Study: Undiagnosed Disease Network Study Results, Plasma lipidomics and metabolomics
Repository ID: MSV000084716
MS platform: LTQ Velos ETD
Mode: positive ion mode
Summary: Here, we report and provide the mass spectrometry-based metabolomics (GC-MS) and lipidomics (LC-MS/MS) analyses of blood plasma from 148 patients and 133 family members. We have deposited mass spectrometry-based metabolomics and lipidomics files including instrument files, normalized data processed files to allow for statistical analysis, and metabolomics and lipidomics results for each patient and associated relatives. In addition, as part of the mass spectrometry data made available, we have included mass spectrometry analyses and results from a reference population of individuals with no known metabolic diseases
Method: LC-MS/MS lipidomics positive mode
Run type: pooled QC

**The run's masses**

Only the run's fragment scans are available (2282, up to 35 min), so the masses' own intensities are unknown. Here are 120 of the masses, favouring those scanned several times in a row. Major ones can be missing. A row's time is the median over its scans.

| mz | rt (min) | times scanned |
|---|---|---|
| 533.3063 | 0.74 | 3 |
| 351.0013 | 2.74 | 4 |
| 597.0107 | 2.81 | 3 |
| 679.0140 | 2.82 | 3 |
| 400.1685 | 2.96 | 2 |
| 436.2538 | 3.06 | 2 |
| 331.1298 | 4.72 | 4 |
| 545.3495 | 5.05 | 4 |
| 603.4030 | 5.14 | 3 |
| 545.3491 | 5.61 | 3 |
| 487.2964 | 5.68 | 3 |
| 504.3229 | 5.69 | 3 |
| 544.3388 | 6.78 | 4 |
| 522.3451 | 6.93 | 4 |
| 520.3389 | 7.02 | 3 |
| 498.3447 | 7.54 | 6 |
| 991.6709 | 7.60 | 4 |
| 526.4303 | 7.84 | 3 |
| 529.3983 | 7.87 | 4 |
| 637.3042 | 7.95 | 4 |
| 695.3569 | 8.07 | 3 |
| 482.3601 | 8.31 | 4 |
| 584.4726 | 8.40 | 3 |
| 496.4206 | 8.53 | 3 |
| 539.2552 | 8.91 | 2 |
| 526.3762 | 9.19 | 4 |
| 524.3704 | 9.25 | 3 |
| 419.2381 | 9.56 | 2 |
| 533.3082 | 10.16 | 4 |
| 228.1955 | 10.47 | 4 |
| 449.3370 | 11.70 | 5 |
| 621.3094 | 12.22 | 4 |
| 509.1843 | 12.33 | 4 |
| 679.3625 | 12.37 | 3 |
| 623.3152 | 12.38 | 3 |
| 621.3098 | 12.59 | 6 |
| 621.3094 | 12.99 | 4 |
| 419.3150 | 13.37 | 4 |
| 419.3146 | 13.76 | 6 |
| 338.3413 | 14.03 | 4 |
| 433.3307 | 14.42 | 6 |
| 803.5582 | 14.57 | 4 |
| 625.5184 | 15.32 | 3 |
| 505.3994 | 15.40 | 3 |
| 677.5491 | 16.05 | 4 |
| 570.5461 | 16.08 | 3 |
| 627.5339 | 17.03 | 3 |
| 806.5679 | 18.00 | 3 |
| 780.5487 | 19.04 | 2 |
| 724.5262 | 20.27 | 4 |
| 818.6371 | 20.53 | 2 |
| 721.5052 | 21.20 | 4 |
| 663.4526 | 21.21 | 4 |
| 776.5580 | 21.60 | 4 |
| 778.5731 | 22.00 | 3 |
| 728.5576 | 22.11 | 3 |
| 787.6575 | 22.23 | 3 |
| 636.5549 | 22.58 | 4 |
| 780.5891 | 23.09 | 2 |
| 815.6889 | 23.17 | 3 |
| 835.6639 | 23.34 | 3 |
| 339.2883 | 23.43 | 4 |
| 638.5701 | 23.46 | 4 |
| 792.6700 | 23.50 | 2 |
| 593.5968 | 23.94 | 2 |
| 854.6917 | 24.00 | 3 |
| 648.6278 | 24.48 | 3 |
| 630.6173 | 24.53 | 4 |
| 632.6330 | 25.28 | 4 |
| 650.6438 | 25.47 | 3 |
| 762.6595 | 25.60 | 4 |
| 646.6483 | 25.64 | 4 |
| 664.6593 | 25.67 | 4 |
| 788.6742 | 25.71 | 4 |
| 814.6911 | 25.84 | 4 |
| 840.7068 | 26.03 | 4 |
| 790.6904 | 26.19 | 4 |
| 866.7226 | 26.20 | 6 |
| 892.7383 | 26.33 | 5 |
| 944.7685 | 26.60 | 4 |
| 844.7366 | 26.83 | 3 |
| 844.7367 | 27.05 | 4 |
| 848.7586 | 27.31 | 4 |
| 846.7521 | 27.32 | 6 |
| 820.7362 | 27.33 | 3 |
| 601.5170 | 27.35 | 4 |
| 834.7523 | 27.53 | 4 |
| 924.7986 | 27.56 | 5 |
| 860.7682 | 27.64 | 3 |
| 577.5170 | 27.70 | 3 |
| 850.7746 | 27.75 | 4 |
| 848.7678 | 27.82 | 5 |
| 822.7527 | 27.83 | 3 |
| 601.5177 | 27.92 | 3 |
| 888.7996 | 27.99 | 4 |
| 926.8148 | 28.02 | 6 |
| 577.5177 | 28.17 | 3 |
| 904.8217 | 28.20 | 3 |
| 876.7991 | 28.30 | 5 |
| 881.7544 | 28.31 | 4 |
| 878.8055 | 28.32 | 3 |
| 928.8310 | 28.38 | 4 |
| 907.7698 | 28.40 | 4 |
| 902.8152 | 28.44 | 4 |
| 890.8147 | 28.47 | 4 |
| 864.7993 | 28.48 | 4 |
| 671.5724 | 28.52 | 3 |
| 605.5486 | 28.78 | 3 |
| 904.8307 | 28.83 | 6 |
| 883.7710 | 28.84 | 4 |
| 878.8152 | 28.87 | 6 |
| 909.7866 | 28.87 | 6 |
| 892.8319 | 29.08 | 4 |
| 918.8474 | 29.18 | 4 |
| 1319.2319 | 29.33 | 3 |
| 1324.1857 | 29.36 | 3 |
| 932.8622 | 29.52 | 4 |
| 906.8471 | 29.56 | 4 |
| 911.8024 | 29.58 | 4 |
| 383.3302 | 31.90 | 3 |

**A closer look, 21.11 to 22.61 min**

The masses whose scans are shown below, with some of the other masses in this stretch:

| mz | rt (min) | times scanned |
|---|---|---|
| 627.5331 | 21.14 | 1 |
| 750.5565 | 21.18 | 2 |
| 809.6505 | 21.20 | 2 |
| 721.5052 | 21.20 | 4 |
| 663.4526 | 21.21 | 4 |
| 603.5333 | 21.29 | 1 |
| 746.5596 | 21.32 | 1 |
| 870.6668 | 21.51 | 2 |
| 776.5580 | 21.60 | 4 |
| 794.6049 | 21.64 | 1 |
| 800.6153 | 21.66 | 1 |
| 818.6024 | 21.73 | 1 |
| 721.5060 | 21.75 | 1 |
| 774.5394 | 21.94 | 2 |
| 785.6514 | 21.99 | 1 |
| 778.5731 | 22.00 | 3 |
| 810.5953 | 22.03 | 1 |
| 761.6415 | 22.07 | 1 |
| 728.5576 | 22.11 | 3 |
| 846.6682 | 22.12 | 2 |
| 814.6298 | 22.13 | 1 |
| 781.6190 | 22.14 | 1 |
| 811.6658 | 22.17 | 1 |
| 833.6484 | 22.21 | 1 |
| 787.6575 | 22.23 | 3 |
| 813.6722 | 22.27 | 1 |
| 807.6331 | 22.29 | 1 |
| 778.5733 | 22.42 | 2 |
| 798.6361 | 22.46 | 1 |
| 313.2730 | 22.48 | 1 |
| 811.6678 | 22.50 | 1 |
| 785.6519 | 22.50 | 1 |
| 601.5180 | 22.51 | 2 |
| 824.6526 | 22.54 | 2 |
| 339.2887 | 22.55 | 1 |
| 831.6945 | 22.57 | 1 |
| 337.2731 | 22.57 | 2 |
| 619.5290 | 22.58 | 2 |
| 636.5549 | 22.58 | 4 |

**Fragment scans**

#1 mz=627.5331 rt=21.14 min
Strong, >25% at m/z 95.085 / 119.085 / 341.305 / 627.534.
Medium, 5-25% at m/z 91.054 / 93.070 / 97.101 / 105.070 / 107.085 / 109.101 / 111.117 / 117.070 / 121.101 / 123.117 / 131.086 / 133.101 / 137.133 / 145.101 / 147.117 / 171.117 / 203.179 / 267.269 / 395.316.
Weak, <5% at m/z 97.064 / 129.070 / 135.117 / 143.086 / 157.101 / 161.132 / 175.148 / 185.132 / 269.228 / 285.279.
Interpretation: Ion C41H71O4+, likely [M+H-H2O]+ of C41H72O5; structure open. Estimated probability 0.95.
Peak assignments:
  627.534 C41H71O4+ (precursor)
  395.316 C24H43O4+
  341.305 C21H41O3+
  267.269 C18H35O+
  203.179 C15H23+
  185.132 C14H17+
  175.148 C13H19+
  171.117 C13H15+
  161.132 C12H17+
  157.101 C12H13+
  147.117 C11H15+
  145.101 C11H13+
  137.133 C10H17+
  135.117 C10H15+
  133.101 C10H13+
  131.086 C10H11+
  123.117 C9H15+
  121.101 C9H13+
  119.085 C9H11+
  117.070 C9H9+
  111.117 C8H15+
  109.101 C8H13+
  107.085 C8H11+
  105.070 C8H9+
  97.101 C7H13+
  95.085 C7H11+
  93.070 C7H9+
  91.054 C7H7+

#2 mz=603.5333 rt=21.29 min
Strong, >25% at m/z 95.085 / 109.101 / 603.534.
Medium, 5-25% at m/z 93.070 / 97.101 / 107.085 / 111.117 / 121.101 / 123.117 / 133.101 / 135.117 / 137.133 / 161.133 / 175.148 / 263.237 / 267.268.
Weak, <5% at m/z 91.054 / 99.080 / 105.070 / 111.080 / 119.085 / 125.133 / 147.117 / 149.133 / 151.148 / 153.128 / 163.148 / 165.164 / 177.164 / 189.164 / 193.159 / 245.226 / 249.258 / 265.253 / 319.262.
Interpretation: Ion C39H71O4+, likely [M+H-H2O]+ of C39H72O5; structure open. Estimated probability 0.92.
Peak assignments:
  603.534 C39H71O4+ (precursor)
  267.268 C18H35O+
  263.237 C18H31O+
  249.258 C18H33+
  245.226 C18H29+
  189.164 C14H21+
  175.148 C13H19+
  165.164 C12H21+
  163.148 C12H19+
  161.133 C12H17+
  153.128 C10H17O+
  151.148 C11H19+
  149.133 C11H17+
  147.117 C11H15+
  137.133 C10H17+
  135.117 C10H15+
  133.101 C10H13+
  123.117 C9H15+
  121.101 C9H13+
  119.085 C9H11+
  111.117 C8H15+
  109.101 C8H13+
  107.085 C8H11+
  105.070 C8H9+
  97.101 C7H13+
  95.085 C7H11+
  93.070 C7H9+
  91.054 C7H7+

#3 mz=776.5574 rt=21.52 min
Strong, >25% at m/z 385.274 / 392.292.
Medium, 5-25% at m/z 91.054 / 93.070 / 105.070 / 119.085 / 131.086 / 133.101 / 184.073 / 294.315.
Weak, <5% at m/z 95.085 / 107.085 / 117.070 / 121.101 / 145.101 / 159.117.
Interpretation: The ion is C45H79NO7P+. Estimated probability 1.00.
Peak assignments:
  392.292 C20H43NO4P+
  385.274 C25H37O3+
  294.315 C20H40N+
  184.073 C5H15NO4P+
  145.101 C11H13+
  133.101 C10H13+
  131.086 C10H11+
  121.101 C9H13+
  119.085 C9H11+
  117.070 C9H9+
  107.085 C8H11+
  105.070 C8H9+
  95.085 C7H11+
  93.070 C7H9+
  91.054 C7H7+

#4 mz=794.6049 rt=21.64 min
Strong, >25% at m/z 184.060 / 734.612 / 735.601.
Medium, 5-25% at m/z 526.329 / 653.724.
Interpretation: Best ion formula, uncertain: C46H85NO7P+. Estimated probability 0.82.
Peak assignments:
  526.329 C28H49NO6P+
  184.060 C8H10NO4+

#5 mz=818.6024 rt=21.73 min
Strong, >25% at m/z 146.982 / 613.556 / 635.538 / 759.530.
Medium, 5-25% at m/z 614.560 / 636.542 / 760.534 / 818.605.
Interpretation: Ion C46H86NNaO7P+, likely [M+Na]+ of C46H86NO7P; structure open. Estimated probability 0.98.
Peak assignments:
  818.605 C46H86NNaO7P+ (precursor)
  759.530 C43H77NaO7P+ (C3H9N lost)
  613.556 C41H73O3+
  146.982 C2H5NaO4P+

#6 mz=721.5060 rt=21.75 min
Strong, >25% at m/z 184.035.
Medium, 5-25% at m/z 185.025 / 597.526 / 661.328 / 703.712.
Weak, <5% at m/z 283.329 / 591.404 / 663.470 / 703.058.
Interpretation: Best ion formula, uncertain: C38H73O12+. A better scan would help confirm this. Some main peaks are unassigned, so the spectrum may be mixed.

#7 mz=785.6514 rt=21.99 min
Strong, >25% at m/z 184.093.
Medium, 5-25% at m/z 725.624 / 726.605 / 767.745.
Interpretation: Best ion formula, uncertain: C45H90N2O6P+. A better scan would help confirm this.

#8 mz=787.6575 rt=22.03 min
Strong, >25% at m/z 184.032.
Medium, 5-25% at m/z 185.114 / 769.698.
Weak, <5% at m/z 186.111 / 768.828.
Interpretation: Best ion formula, uncertain: C45H90N2O6P+. The selected precursor is its M+2 isotope peak.

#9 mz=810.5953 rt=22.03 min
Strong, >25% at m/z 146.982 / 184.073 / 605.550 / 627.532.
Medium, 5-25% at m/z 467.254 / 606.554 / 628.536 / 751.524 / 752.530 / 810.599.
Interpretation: Best ion formula, uncertain: C44H86NNaO8P+. A better scan would help confirm this. Estimated probability 0.90.
Peak assignments:
  810.599 C44H86NNaO8P+ (precursor)
  751.524 C41H77NaO8P+ (C3H9N lost)
  605.550 C39H73O4+
  467.254 C23H41NaO6P+
  146.982 C2H5NaO4P+

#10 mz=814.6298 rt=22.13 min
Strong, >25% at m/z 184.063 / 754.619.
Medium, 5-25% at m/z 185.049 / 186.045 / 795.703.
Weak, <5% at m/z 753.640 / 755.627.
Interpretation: The ion is C46H89NO8P+. A better scan would help confirm this.

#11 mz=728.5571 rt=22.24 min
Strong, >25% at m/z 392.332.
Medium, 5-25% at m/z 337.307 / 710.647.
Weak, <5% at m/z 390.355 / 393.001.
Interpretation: The ion is C41H79NO7P+. A better scan would help confirm this. Estimated probability 0.96.
Peak assignments:
  392.332 C28H42N+

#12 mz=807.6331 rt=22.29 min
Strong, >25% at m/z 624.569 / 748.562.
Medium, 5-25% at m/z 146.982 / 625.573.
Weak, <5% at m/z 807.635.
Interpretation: Tentatively the lipid SM 40:2;O2 (C45H89N2O6P, [M+Na]+). Estimated probability 0.51.
Peak assignments:
  807.635 C45H89N2NaO6P+ (precursor)
  748.562 C42H80NNaO6P+ (C3H9N lost)
  146.982 C2H5NaO4P+

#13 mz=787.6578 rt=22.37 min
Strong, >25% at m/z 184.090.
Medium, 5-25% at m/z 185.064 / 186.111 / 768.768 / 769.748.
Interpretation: Best ion formula, uncertain: C45H90N2O6P+. The selected precursor is its M+2 isotope peak.

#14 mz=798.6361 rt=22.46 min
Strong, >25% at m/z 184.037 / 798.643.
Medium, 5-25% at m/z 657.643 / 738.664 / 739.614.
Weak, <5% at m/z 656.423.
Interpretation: Probably PC O-38:3, C46H88NO7P, as [M+H]+. A better scan would help confirm this. Estimated probability 0.81.
Peak assignments:
  798.643 C46H89NO7P+ (precursor)
  184.037 C4H11NO5P+

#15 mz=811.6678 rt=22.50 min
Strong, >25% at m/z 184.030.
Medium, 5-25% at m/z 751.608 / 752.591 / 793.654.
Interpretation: Tentatively the lipid SM 42:3;O2 (C47H91N2O6P, [M+H]+). Estimated probability 0.64.
Peak assignments:
  751.608 C44H84N2O5P+ (C3H8O lost)

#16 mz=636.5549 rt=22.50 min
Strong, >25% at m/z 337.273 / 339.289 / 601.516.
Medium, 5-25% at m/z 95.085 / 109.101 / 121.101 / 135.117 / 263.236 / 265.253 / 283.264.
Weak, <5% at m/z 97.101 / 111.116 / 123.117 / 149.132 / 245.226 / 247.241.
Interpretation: Level 3: DG 18:1_18:2 | C39H70O5 | [M+NH4]+.
Peak assignments:
  339.289 C21H39O3+
  337.273 C21H37O3+
  283.264 C18H35O2+
  265.253 C18H33O+
  263.236 C18H31O+
  247.241 C18H31+
  135.117 C10H15+
  121.101 C9H13+
  111.116 C8H15+
  109.101 C8H13+
  97.101 C7H13+
  95.085 C7H11+

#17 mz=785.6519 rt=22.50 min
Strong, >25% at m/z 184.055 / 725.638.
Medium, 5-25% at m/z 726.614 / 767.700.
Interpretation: Best ion formula, uncertain: C45H90N2O6P+. Some main peaks are unassigned, so the spectrum may be mixed.

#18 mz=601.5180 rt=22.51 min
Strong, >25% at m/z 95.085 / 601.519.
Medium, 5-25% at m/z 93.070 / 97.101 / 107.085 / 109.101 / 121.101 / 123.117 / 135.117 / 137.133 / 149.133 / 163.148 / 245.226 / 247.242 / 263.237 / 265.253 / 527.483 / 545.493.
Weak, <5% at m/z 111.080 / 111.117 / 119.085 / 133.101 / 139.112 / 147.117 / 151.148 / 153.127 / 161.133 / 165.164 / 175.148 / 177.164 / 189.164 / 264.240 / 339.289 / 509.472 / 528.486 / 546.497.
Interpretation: Comes out with scan 16, and the two masses fit one molecule, C39H70O5, as [M+NH4]+ there and [M+H-H2O]+ here. So this ion is probably C39H69O4+.
Peak assignments:
  601.519 C39H69O4+ (precursor)
  545.493 C36H65O3+ (C3H4O lost)
  527.483 C36H63O2+ (C3H6O2 lost)
  509.472 C36H61O+ (C3H8O3 lost)
  339.289 C21H39O3+
  265.253 C18H33O+
  263.237 C18H31O+
  247.242 C18H31+
  245.226 C18H29+
  189.164 C14H21+
  177.164 C13H21+
  175.148 C13H19+
  165.164 C12H21+
  163.148 C12H19+
  161.133 C12H17+
  153.127 C10H17O+
  151.148 C11H19+
  149.133 C11H17+
  147.117 C11H15+
  139.112 C9H15O+
  137.133 C10H17+
  135.117 C10H15+
  133.101 C10H13+
  123.117 C9H15+
  121.101 C9H13+
  119.085 C9H11+
  111.117 C8H15+
  111.080 C7H11O+
  109.101 C8H13+
  107.085 C8H11+
  97.101 C7H13+
  95.085 C7H11+
  93.070 C7H9+

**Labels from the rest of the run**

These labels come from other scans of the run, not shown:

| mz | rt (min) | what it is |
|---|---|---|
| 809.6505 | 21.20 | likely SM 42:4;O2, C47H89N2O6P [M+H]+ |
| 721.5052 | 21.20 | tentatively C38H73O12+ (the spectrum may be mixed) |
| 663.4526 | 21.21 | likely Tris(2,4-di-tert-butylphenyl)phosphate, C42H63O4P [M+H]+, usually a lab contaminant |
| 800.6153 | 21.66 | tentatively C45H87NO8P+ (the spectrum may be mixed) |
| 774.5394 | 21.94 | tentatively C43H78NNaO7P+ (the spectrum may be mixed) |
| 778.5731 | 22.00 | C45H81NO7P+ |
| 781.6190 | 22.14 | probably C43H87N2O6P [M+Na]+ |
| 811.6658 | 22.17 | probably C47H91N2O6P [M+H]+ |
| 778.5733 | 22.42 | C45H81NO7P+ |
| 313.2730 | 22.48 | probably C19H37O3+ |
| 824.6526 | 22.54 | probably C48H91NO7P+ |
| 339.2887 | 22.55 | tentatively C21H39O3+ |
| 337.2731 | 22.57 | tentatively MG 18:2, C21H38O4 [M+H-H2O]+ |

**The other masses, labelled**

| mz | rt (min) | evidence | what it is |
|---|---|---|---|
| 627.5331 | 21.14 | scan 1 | probably C41H72O5 [M+H-H2O]+ |
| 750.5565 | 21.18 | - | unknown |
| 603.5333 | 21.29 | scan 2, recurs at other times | probably C39H72O5 [M+H-H2O]+ (perhaps background, or a peak's tail) |
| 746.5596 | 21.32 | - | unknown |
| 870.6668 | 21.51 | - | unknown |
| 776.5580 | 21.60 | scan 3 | C45H79NO7P+ |
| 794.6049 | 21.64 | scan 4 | tentatively C46H85NO7P+ |
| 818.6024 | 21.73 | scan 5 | probably C46H86NO7P [M+Na]+ |
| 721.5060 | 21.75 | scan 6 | tentatively C38H73O12+ (the spectrum may be mixed) |
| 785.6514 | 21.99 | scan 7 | tentatively C45H90N2O6P+ |
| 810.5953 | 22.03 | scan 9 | tentatively C44H86NNaO8P+ |
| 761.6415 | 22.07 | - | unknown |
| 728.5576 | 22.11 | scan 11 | probably C41H79NO7P+ |
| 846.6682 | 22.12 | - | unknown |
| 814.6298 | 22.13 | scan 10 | probably C46H89NO8P+ |
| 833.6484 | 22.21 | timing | probably [M+Na]+ of the molecule that gives 811.6658 (C47H91N2O6P) |
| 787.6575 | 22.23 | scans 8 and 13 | perhaps an isotope peak of C45H90N2O6P+ |
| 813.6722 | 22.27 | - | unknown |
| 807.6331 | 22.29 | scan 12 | tentatively SM 40:2;O2, C45H89N2O6P [M+Na]+ |
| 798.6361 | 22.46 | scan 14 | likely PC O-38:3, C46H88NO7P [M+H]+ |
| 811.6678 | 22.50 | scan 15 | tentatively SM 42:3;O2, C47H91N2O6P [M+H]+ |
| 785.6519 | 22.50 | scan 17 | tentatively C45H90N2O6P+ (the spectrum may be mixed) |
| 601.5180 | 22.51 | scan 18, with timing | probably [M+H-H2O]+ of the molecule that gives 636.5549 (DG 18:1_18:2) |
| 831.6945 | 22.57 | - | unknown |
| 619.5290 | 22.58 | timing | probably [M+H]+ of the molecule that gives 636.5549 (DG 18:1_18:2) |
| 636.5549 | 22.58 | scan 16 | DG 18:1_18:2, C39H70O5 [M+NH4]+ |

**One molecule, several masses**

- At 22.17 min, 2 masses probably come from one molecule, C47H91N2O6P: 811.6658 [M+H]+ and 833.6484 [M+Na]+.
- At 22.58 min, 3 masses probably come from one molecule, DG 18:1_18:2 (C39H70O5): 636.5549 [M+NH4]+, 619.5290 [M+H]+ and 601.5180 [M+H-H2O]+.